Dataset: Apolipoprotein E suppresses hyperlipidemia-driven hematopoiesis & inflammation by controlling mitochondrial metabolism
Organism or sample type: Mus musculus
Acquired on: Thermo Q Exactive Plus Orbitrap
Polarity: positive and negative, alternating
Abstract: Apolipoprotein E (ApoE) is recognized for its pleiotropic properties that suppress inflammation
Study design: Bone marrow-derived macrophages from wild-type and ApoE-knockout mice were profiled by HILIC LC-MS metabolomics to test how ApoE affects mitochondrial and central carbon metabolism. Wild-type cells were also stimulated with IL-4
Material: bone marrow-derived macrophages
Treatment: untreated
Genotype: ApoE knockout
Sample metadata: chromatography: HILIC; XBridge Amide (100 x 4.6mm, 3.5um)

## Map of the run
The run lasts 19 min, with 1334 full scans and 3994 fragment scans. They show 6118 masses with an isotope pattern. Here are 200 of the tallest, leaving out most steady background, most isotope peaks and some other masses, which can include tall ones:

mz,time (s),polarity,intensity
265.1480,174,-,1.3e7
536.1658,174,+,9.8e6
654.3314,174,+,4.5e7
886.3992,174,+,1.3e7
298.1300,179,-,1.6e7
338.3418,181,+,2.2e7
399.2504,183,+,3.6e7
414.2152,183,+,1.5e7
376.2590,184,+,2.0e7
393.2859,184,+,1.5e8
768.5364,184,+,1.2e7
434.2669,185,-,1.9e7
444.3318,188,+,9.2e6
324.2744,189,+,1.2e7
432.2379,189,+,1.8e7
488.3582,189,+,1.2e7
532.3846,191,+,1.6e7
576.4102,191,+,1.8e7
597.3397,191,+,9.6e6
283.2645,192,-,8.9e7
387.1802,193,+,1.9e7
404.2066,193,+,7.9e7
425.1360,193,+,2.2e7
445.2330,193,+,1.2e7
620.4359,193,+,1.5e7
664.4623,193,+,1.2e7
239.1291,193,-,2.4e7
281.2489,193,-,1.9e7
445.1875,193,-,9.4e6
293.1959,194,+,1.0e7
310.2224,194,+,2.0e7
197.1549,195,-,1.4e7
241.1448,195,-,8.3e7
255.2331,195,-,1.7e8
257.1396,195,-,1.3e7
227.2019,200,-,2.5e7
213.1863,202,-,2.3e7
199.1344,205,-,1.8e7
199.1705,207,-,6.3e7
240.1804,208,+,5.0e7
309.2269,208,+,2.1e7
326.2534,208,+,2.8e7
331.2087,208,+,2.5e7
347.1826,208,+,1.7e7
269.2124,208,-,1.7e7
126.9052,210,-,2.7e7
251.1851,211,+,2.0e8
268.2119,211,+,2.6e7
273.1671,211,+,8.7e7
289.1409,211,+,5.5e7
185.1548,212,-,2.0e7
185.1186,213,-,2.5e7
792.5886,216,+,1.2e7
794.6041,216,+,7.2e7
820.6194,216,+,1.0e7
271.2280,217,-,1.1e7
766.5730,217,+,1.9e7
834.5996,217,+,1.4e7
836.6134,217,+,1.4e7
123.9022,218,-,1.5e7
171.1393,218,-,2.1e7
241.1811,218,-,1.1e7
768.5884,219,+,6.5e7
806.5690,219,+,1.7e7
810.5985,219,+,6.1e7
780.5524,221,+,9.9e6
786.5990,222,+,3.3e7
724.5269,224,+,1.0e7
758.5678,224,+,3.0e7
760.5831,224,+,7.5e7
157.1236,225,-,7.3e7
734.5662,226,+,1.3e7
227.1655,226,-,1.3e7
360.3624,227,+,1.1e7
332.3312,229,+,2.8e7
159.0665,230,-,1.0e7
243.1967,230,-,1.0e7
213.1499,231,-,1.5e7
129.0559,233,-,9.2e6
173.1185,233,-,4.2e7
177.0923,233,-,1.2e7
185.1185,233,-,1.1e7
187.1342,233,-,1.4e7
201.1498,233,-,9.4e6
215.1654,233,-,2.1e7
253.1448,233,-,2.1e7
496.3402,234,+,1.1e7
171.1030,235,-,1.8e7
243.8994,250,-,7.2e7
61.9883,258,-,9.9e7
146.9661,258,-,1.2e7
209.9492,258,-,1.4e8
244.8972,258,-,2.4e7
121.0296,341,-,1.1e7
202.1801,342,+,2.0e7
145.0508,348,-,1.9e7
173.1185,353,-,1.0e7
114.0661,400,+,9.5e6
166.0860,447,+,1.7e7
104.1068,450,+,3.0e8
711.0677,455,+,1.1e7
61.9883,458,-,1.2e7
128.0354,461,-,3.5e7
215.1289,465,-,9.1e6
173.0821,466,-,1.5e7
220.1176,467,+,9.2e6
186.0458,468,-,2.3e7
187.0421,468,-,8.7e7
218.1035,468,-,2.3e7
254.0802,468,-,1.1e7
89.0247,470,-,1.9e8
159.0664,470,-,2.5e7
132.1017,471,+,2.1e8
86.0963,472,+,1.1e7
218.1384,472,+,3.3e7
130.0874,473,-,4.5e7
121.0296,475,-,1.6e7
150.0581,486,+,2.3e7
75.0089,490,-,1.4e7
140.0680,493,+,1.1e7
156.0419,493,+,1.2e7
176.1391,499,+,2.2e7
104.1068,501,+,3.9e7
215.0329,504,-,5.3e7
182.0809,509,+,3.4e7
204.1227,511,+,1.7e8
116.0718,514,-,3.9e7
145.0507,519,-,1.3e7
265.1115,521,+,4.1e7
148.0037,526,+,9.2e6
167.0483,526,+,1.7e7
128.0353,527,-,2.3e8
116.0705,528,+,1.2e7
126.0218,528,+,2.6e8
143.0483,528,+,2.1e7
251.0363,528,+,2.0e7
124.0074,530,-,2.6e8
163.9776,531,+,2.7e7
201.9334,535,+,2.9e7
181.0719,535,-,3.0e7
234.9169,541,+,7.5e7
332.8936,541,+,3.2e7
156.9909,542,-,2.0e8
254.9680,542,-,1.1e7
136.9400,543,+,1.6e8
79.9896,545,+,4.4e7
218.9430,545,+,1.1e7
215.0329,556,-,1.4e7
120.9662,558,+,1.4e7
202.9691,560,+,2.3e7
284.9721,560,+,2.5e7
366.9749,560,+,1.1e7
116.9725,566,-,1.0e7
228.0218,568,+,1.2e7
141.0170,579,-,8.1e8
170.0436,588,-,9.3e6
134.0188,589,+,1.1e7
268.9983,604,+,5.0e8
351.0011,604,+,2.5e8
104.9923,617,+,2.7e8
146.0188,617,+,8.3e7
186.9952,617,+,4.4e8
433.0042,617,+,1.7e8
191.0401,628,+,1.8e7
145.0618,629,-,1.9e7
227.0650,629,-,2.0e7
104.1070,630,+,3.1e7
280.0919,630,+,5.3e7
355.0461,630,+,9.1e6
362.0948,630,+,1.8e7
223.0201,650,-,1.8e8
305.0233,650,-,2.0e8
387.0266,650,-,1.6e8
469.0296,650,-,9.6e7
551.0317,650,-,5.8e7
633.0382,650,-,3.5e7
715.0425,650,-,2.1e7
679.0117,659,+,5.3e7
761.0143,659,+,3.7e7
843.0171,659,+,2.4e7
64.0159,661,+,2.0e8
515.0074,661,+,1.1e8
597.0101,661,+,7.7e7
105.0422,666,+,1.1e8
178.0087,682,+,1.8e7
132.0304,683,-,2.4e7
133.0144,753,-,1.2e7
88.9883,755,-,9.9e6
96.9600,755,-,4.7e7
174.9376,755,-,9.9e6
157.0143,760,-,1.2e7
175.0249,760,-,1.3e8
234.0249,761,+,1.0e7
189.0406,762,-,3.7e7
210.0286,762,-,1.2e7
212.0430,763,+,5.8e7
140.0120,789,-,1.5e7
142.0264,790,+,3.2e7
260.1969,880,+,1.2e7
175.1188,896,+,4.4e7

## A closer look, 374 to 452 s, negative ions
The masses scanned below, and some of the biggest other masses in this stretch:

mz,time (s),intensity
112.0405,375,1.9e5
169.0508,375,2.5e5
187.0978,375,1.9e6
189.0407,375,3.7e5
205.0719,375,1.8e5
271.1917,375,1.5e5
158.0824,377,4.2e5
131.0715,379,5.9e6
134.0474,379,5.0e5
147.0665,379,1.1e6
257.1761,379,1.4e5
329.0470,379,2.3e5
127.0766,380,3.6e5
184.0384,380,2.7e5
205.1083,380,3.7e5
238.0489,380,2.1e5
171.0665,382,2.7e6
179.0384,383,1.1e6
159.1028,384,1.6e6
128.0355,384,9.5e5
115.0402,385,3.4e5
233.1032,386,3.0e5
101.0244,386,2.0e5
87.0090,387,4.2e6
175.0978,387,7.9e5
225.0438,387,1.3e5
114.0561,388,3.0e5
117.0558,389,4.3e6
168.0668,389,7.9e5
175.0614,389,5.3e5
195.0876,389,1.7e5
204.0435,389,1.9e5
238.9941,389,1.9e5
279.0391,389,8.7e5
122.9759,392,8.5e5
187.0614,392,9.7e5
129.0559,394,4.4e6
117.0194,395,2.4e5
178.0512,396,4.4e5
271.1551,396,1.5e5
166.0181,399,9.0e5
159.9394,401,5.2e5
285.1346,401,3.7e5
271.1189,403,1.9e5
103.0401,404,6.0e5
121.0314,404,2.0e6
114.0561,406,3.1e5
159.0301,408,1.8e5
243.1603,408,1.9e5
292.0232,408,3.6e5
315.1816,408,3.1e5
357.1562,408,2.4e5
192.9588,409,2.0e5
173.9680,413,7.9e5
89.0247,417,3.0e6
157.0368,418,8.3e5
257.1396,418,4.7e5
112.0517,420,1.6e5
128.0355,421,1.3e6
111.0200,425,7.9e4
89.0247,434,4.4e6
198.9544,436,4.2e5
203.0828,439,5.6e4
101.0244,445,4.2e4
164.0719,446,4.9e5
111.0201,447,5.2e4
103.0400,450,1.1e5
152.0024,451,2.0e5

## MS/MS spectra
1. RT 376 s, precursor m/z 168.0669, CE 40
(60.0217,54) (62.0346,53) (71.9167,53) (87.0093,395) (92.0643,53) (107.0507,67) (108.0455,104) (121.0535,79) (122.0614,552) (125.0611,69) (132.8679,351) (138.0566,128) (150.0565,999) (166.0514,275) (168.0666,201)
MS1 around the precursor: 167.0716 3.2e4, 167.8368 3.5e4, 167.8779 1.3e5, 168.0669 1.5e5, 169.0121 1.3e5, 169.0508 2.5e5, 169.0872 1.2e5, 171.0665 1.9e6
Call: C8H11NO3, [M-H]-: pyridoxine or an isomer (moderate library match). Cc1ncc(CO)c(CO)c1O.
Peaks: m/z 168.0666 C8H10NO3- (precursor) | m/z 150.0565 C8H8NO2- (loss of H2O) | m/z 138.0566 C7H8NO2- (loss of CH2O) | m/z 122.0614 C7H8NO- (loss of CH2O2) | m/z 108.0455 C6H6NO- (loss of C2H4O2)

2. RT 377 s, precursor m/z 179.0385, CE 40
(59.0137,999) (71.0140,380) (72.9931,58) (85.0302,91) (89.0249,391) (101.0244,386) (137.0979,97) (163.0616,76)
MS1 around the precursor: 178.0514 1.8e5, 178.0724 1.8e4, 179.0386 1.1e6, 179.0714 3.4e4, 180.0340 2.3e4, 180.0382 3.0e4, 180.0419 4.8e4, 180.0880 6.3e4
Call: C6H11O4S-; most likely C6H12O4S as [M-H]-. No structure assigned. Estimated probability 0.85.
Peaks: m/z 101.0244 C4H5O3- (loss of C2H6OS) | m/z 89.0249 C3H5O3- (loss of C3H6OS) | m/z 85.0302 C4H5O2- (loss of C2H6O2S) | m/z 72.9931 C2HO3- | m/z 71.0140 C3H3O2- | m/z 59.0137 C2H3O2-
Chance of each structure for C6H12O4S [M-H]-: S5-methyl-5-thio-ribose, CSCC1OC(O)C(O)C1O, p=22% | 2-(hydroxymethyl)-5-methylsulfanyloxolane-3,4-diol, CSC1OC(CO)C(O)C1O, p=12% | 2-(hydroxymethyl)-5-sulfanyloxane-3,4-diol, OCC1OCC(S)C(O)C1O, p=3% | 2-(sulfanylmethyl)oxane-3,4,5-triol, OC1COC(CS)C(O)C1O (in silico), p=3% | not listed, p=60%

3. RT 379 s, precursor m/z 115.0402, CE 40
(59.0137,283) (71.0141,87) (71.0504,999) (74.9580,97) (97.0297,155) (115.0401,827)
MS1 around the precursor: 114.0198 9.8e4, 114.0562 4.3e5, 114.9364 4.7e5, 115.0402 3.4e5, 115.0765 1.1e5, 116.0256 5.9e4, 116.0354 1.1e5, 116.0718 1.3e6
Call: C5H7O3-; most likely C5H8O3 as [M-H]-. No structure assigned. Estimated probability 0.97.
Peaks: m/z 115.0401 C5H7O3- (precursor) | m/z 97.0297 C5H5O2- (loss of H2O) | m/z 71.0504 C4H7O- (loss of CO2) | m/z 71.0141 C3H3O2- (loss of C2H4O) | m/z 59.0137 C2H3O2- (loss of C3H4O)
Chance of each structure for C5H8O3 [M-H]-: 5-oxopentanoate, O=CCCCC(=O)O, p=34% | Levulinic acid, CC(=O)CCC(=O)O, p=10% | not listed, p=56%

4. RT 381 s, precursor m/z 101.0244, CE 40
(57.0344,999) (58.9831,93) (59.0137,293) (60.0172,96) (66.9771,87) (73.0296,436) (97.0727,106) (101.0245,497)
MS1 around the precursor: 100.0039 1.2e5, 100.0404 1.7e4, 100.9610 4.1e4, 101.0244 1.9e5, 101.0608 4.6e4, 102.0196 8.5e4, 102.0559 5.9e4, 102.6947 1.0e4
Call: The ion is C4H5O3-. Estimated probability 1.00.
Peaks: m/z 101.0245 C4H5O3- (precursor) | m/z 73.0296 C3H5O2- (loss of CO) | m/z 59.0137 C2H3O2- (loss of C2H2O) | m/z 57.0344 C3H5O- (loss of CO2)

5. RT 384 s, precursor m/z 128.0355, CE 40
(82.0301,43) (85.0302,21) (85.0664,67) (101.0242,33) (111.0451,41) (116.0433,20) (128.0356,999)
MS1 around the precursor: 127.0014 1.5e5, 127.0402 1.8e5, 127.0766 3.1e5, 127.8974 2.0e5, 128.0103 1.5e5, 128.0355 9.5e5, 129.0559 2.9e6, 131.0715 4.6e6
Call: Tentative composition C5H6NO3-.

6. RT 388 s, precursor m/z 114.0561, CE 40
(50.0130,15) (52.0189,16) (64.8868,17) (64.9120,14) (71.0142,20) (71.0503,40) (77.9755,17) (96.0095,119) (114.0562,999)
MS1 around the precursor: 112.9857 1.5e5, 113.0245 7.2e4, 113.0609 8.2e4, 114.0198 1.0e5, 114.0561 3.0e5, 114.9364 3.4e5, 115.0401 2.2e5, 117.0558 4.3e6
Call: C5H8NO2-; most likely C5H9NO2 as [M-H]-. No structure assigned.

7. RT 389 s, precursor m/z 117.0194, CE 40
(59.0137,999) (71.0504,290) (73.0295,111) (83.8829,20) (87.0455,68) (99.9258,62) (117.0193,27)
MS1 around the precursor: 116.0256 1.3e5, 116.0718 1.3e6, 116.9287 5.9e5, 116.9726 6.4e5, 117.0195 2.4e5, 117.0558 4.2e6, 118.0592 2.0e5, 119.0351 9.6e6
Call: The ion is C4H5O4-. Estimated probability 1.00.
Peaks: m/z 117.0193 C4H5O4- (precursor) | m/z 73.0295 C3H5O2- (loss of CO2) | m/z 59.0137 C2H3O2- (loss of C2H2O2)

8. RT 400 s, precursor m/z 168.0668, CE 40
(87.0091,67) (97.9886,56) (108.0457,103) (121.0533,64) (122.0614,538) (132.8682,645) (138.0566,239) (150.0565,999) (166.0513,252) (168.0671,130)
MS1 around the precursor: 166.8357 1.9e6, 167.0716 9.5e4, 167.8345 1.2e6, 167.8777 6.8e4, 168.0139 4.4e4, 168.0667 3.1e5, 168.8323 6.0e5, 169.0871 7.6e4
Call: Neutral formula C8H11NO3 ([M-H]-); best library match pyridoxine, SMILES Cc1ncc(CO)c(CO)c1O.
Peaks: m/z 168.0671 C8H10NO3- (precursor) | m/z 150.0565 C8H8NO2- (loss of H2O) | m/z 138.0566 C7H8NO2- (loss of CH2O) | m/z 122.0614 C7H8NO- (loss of CH2O2) | m/z 108.0457 C6H6NO- (loss of C2H4O2)

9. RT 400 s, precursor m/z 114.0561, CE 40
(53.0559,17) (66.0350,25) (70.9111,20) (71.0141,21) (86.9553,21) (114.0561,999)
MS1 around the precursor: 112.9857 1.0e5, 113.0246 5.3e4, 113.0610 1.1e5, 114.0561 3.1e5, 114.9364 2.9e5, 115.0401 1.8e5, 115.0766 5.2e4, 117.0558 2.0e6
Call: C5H8NO2-; most likely C5H9NO2 as [M-H]-. No structure assigned.

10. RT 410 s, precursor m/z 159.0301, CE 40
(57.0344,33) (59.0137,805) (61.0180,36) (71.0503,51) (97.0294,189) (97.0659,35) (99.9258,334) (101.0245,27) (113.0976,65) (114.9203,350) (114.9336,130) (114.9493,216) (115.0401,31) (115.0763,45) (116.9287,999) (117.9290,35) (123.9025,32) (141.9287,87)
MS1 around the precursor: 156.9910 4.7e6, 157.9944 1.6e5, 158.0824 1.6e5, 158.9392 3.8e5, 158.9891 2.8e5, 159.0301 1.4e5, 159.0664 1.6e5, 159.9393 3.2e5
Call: The ion is C6H7O5-. Much of the strong signal is not assigned to this ion. The spectrum may be mixed.

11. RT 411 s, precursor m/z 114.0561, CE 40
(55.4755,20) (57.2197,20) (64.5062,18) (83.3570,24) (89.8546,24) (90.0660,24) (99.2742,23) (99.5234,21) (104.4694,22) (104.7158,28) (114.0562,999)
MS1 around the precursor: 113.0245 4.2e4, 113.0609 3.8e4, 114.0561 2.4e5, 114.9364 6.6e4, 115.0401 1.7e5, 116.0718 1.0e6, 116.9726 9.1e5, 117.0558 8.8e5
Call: The ion is C5H8NO2-. This scan alone may not settle the call.

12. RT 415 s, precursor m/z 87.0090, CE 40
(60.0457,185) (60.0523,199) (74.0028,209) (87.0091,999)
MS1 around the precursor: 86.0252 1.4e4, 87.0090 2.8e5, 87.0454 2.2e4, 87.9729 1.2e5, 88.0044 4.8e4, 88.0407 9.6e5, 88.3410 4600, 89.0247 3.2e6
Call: Tentative composition C3H3O3-.

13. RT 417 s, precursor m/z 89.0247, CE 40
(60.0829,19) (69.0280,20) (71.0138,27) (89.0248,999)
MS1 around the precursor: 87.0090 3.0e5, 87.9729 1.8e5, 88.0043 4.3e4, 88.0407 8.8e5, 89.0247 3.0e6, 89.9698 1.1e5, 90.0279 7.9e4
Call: Tentative composition C3H5O3-.

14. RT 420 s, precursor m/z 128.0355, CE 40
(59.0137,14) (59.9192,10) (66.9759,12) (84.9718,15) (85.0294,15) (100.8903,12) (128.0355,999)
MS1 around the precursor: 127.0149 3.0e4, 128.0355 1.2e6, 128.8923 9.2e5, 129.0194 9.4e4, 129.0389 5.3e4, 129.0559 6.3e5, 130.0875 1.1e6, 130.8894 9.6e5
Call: The ion is C5H6NO3-.

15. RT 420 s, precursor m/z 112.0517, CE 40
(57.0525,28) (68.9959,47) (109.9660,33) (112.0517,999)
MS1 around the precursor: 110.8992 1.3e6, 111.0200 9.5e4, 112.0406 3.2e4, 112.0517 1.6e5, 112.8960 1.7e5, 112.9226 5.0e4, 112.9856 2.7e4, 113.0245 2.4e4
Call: The ion is C4H6N3O-.

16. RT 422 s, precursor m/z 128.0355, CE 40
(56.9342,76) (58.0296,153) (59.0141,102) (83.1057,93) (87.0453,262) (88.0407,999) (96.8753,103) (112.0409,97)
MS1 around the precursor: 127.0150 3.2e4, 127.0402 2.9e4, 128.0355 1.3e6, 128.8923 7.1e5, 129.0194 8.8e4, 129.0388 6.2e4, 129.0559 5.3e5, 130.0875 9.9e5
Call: Tentative composition C5H6NO3-. Estimated probability 0.51.
Peaks: m/z 59.0141 C2H3O2- (loss of C3H3NO) | m/z 58.0296 C2H4NO- (loss of C3H2O2)

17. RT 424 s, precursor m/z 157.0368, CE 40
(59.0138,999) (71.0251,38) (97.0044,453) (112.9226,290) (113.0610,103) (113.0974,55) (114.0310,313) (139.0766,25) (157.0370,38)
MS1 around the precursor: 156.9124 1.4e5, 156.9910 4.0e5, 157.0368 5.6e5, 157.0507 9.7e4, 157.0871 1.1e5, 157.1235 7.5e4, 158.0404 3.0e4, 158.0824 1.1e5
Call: [M-H]- of C4H6N4O3; best candidate, uncertain: Allantoin, NC(=O)NC1N=C(O)N=C1O. Estimated probability 0.69. The spectrum may be mixed.
Peaks: m/z 157.0370 C4H5N4O3- (precursor) | m/z 114.0310 C3H4N3O2- (loss of HNCO) | m/z 97.0044 C3HN2O2- (loss of CH4N2O) | m/z 59.0138 C2H3O2- (loss of C2H2N4O)
Chance of each structure for C4H6N4O3 [M-H]-: Allantoin, NC(=O)NC1N=C(O)N=C1O, p=69% | 6-amino-5-nitroso-1,3-diazinane-2,4-dione, NC1NC(=O)NC(=O)C1N=O, p=9% | (5-hydroxy-2-oxo-1H-imidazol-3-yl)urea, NC(=O)Nn1cc(O)[nH]c1=O, p=4% | not listed, p=18%

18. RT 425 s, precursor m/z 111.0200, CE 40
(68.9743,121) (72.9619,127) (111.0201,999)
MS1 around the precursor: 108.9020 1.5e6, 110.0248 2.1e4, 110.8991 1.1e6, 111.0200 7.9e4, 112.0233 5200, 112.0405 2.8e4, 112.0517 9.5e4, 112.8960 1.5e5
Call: The ion is C4H3N2O2-. This scan alone may not settle the call. The spectrum may be mixed.

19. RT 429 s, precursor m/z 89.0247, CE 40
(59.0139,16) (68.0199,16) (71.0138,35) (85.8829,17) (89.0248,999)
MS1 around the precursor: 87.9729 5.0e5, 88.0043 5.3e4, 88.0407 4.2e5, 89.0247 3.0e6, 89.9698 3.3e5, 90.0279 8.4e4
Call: C3H5O3-; most likely C3H6O3 as [M-H]-. No structure assigned. Estimated probability 0.92.
Peaks: m/z 89.0248 C3H5O3- (precursor) | m/z 71.0138 C3H3O2- (loss of H2O) | m/z 59.0139 C2H3O2- (loss of CH2O)
Chance of each structure for C3H6O3 [M-H]-: Glyceraldehyde, O=CC(O)CO, p=36% | Dihydroxyacetone, O=C(CO)CO, p=6% | 2-(hydroxymethyl)oxiran-2-ol, OCC1(O)CO1, p=4% | not listed, p=54%

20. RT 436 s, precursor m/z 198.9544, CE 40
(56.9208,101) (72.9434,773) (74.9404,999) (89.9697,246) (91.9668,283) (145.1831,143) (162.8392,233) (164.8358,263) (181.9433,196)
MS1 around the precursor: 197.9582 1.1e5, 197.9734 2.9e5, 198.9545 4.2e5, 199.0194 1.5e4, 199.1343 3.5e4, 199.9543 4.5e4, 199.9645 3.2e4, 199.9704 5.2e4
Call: Likely inorganic or metal-containing ion. Estimated probability 0.80.

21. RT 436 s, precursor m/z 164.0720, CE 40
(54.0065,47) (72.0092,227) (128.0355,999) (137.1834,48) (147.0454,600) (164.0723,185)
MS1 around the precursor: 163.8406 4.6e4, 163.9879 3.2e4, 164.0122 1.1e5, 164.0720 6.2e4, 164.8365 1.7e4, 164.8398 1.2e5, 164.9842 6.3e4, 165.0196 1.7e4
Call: The ion is C9H10NO2-. This scan alone may not settle the call. The spectrum may be mixed.

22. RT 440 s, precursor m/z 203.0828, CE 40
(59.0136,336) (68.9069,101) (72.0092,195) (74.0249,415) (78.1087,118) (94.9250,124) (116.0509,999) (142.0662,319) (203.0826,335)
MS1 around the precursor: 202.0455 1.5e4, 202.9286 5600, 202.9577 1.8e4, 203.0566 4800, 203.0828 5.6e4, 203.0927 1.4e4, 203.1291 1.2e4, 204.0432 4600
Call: [M-H]- of C11H12N2O2, probably Tryptophan, NC(Cc1c[nH]c2ccccc12)C(=O)O. Estimated probability 0.89. The spectrum may be mixed.
Peaks: m/z 203.0826 C11H11N2O2- (precursor) | m/z 142.0662 C10H8N- (loss of CH3NO2) | m/z 116.0509 C8H6N- (piece *c1c[nH]c2ccccc12) | m/z 74.0249 C2H4NO2- glycinate | m/z 72.0092 C2H2NO2- | m/z 59.0136 C2H3O2- acetate or sugar cross-ring ion
Chance of each structure for C11H12N2O2 [M-H]-: Tryptophan, NC(Cc1c[nH]c2ccccc12)C(=O)O, p=89% | not listed, p=11%

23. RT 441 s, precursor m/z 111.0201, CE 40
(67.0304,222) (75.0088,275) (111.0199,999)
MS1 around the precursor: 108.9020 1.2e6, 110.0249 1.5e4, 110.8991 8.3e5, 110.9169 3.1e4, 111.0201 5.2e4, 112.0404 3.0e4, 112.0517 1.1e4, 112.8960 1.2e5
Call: The ion is C4H3N2O2-. The spectrum may be mixed.

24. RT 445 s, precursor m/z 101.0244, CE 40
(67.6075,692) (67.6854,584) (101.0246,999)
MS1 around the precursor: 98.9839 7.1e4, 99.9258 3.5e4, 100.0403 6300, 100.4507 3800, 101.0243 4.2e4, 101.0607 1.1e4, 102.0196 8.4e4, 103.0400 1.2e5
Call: The ion is C4H5O3-. This scan alone may not settle the call.

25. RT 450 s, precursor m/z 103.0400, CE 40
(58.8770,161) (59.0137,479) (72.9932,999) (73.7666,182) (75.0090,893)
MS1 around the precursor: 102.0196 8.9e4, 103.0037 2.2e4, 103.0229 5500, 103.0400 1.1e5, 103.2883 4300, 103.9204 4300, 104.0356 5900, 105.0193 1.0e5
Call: The ion is C4H7O3-. Estimated probability 1.00.
Peaks: m/z 75.0090 C2H3O3- (loss of C2H4) | m/z 72.9932 C2HO3- (loss of C2H6) | m/z 59.0137 C2H3O2- (loss of C2H4O)

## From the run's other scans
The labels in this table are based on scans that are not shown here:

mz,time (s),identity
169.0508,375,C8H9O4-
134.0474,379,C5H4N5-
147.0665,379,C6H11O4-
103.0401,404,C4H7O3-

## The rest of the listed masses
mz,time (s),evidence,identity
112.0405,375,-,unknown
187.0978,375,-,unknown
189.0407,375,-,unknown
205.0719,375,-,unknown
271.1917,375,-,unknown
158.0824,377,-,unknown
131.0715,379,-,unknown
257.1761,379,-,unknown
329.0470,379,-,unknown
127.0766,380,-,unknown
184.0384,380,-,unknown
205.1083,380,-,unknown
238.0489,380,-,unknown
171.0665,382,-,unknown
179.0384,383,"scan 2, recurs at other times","probably C6H12O4S [M-H]- (perhaps background, or a peak's tail)"
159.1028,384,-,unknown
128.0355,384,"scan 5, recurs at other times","tentatively C5H6NO3- (perhaps background, or a peak's tail)"
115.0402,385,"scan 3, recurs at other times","probably C5H8O3 [M-H]- (perhaps background, or a peak's tail)"
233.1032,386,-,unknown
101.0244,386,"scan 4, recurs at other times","C4H5O3- (perhaps background, or a peak's tail)"
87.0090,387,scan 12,tentatively C3H3O3-
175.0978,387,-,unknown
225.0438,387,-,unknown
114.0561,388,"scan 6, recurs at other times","probably C5H9NO2 [M-H]- (perhaps background, or a peak's tail)"
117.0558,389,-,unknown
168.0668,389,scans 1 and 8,"putatively pyridoxine, C8H11NO3 [M-H]-"
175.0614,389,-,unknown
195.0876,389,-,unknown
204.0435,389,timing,probably [M+Cl]- of the molecule that gives 168.0668 (putatively pyridoxine)
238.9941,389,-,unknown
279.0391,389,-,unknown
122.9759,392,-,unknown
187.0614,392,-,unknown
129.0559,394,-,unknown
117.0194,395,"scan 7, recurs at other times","C4H5O4- (perhaps background, or a peak's tail)"
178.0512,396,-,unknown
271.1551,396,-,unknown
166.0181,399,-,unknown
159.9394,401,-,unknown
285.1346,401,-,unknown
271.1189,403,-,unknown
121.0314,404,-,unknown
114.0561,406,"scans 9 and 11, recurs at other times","probably C5H9NO2 [M-H]- (perhaps background, or a peak's tail)"
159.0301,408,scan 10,probably C6H7O5- (the spectrum may be mixed)
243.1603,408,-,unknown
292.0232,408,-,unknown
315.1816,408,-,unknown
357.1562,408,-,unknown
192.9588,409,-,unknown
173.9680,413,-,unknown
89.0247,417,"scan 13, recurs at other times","tentatively C3H5O3- (perhaps background, or a peak's tail)"
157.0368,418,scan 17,"tentatively Allantoin, C4H6N4O3 [M-H]- (the spectrum may be mixed)"
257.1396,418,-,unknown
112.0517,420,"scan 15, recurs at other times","probably C4H6N3O- (perhaps background, or a peak's tail)"
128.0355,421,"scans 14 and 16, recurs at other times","probably C5H6NO3- (perhaps background, or a peak's tail)"
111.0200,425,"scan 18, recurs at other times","probably C4H3N2O2- (the spectrum may be mixed) (perhaps background, or a peak's tail)"
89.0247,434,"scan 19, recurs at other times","probably C3H6O3 [M-H]- (perhaps background, or a peak's tail)"
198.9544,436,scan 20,probably an inorganic or metal-containing ion
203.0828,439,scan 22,"likely Tryptophan, C11H12N2O2 [M-H]- (the spectrum may be mixed)"
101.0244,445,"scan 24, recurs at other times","probably C4H5O3- (perhaps background, or a peak's tail)"
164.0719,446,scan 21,probably C9H10NO2- (the spectrum may be mixed)
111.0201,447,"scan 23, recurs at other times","probably C4H3N2O2- (the spectrum may be mixed) (perhaps background, or a peak's tail)"
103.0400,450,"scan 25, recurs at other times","C4H7O3- (perhaps background, or a peak's tail)"
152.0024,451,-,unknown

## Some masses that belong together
- At 389 s, 2 masses probably come from one molecule, putatively pyridoxine (C8H11NO3): 168.0668 [M-H]- and 204.0435 [M+Cl]-.